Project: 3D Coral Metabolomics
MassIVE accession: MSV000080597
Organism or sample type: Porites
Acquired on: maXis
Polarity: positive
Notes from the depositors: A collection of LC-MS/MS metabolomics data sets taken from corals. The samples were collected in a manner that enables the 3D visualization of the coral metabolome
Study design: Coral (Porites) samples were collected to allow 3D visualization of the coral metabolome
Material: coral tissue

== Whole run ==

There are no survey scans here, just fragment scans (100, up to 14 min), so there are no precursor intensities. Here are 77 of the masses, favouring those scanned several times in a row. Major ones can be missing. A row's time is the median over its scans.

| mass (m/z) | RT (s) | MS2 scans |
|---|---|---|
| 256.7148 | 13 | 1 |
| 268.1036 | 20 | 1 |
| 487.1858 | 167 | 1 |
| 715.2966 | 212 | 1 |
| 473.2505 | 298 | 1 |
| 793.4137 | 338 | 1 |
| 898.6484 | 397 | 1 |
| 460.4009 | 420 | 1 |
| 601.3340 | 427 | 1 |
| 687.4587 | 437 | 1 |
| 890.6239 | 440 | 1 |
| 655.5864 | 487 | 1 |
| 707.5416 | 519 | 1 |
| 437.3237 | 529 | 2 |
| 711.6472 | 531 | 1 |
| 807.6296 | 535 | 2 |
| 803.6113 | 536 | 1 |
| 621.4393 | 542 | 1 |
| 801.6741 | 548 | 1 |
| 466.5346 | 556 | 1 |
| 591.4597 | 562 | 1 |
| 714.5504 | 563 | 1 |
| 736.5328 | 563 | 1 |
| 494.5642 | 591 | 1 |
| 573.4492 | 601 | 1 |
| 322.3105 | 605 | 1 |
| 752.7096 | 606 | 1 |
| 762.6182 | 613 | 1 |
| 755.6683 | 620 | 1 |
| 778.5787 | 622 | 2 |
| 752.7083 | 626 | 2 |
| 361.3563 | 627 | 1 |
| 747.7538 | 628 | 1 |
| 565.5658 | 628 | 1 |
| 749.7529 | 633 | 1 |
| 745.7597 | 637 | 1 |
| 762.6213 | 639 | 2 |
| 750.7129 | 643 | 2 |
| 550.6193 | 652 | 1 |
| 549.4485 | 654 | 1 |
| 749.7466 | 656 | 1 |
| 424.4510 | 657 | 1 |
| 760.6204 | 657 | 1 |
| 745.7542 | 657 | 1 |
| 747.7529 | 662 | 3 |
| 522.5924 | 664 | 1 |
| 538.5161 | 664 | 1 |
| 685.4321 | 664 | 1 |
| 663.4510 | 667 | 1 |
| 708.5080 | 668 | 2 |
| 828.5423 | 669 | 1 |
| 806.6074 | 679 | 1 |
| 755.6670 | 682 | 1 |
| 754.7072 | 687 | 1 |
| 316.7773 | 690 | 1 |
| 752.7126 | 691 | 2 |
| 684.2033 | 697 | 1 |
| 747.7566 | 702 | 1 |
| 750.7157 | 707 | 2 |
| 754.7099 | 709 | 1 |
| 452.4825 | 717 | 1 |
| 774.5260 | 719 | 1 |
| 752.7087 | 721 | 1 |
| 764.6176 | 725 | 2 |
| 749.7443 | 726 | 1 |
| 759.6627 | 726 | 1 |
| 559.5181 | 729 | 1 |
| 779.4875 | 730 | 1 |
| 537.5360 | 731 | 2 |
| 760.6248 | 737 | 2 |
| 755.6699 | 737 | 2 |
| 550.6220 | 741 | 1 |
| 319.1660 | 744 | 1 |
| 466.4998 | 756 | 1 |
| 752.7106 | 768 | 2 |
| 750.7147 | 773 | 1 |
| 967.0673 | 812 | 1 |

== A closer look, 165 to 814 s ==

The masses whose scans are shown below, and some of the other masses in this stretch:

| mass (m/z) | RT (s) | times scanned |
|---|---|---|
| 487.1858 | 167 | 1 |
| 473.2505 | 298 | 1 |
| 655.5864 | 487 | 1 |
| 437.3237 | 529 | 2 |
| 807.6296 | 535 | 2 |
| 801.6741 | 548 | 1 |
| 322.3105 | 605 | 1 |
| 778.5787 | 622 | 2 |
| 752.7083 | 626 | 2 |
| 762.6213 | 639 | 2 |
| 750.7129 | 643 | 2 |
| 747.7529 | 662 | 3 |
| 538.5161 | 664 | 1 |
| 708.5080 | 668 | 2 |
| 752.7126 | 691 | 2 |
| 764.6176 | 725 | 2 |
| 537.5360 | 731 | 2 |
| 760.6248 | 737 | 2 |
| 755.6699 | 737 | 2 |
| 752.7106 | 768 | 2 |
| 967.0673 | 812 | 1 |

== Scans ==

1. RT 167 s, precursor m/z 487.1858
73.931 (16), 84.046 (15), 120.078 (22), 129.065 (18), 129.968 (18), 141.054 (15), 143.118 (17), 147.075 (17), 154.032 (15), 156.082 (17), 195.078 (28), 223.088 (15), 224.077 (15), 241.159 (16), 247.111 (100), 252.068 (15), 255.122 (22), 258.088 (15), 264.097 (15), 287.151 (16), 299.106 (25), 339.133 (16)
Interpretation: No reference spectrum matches. No confident formula. By mass alone: 156.082 C11H10N+.

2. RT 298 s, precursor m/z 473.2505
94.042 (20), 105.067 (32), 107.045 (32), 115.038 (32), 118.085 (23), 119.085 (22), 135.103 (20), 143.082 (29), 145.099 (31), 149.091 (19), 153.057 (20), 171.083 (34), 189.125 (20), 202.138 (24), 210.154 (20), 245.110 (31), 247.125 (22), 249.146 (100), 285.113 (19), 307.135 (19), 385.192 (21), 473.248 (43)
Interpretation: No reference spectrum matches. No confident formula. By mass alone: 149.091 C5H13N2O3+, 118.085 C5H12NO2+.

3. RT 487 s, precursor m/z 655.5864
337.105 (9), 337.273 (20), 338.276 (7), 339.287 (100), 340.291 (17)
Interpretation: Ion formula C38H80NaO6+; adduct and structure open. Estimated probability 0.91.

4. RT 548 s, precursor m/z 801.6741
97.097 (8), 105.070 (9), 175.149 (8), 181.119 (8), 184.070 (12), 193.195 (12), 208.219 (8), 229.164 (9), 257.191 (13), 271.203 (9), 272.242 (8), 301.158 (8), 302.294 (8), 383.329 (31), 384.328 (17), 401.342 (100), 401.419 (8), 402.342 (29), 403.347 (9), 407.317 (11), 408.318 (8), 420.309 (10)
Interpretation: Ion formula C54H89O4+; adduct and structure open. Estimated probability 0.91.
Peak assignments:
- 105.070 C8H9+
- 175.149 C13H19+
- 193.195 C14H25+
- 257.191 C18H25O+
- 301.158 C22H21O+
- 383.329 C27H43O+
- 401.342 C27H45O2+
- 407.317 C25H43O4+

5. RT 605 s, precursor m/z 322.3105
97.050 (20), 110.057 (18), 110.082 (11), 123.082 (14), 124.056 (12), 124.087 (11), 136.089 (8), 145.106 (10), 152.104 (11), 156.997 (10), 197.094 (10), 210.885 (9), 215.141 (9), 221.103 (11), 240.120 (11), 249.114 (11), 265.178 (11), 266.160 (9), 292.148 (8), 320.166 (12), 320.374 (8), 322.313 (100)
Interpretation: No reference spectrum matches. No confident formula. By mass alone: 123.082 C8H11O+, 97.050 C3H5N4+.

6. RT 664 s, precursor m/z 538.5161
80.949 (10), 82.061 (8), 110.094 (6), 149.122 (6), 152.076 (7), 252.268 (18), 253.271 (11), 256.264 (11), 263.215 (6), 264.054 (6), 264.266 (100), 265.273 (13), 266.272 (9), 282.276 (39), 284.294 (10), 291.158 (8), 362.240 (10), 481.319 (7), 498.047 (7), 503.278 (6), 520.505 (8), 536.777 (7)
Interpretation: [M+H]+ of Cer 18:1;O2/16:0, C34H67NO3 (rule-based lipid annotation).
Peak assignments:
- 252.268 C17H34N+
- 256.264 C16H34NO+
- 284.294 C18H38NO+
- 520.505 C34H66NO2+ (H2O lost)

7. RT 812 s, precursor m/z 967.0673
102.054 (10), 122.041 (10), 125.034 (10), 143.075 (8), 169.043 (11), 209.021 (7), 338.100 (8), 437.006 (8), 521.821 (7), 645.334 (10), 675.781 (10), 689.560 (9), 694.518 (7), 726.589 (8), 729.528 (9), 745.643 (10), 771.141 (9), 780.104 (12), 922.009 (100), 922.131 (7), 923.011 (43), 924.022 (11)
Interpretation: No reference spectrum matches. No confident formula. Precursor loses C2H7N to 922.009. By mass alone: 102.054 C4H8NO2+.

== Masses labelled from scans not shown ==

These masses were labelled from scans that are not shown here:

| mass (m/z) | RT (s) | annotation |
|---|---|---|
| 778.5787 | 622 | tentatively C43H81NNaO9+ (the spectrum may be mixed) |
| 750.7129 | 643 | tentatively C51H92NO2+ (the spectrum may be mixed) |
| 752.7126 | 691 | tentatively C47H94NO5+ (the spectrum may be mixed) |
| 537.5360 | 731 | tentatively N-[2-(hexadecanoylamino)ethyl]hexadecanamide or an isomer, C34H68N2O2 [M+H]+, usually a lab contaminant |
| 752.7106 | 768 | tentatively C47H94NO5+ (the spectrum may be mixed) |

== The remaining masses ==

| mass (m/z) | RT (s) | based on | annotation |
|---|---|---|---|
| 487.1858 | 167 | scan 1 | no label |
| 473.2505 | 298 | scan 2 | no label |
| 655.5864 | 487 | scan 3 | C38H80NaO6+ |
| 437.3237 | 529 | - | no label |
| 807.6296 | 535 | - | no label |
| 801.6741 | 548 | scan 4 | C54H89O4+ |
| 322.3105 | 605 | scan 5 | no label |
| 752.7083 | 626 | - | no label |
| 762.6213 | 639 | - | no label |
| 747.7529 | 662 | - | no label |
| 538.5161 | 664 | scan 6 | Cer 18:1;O2/16:0, C34H67NO3 [M+H]+ |
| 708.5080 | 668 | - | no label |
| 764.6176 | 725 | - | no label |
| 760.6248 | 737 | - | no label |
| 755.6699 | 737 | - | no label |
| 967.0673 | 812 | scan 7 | no label |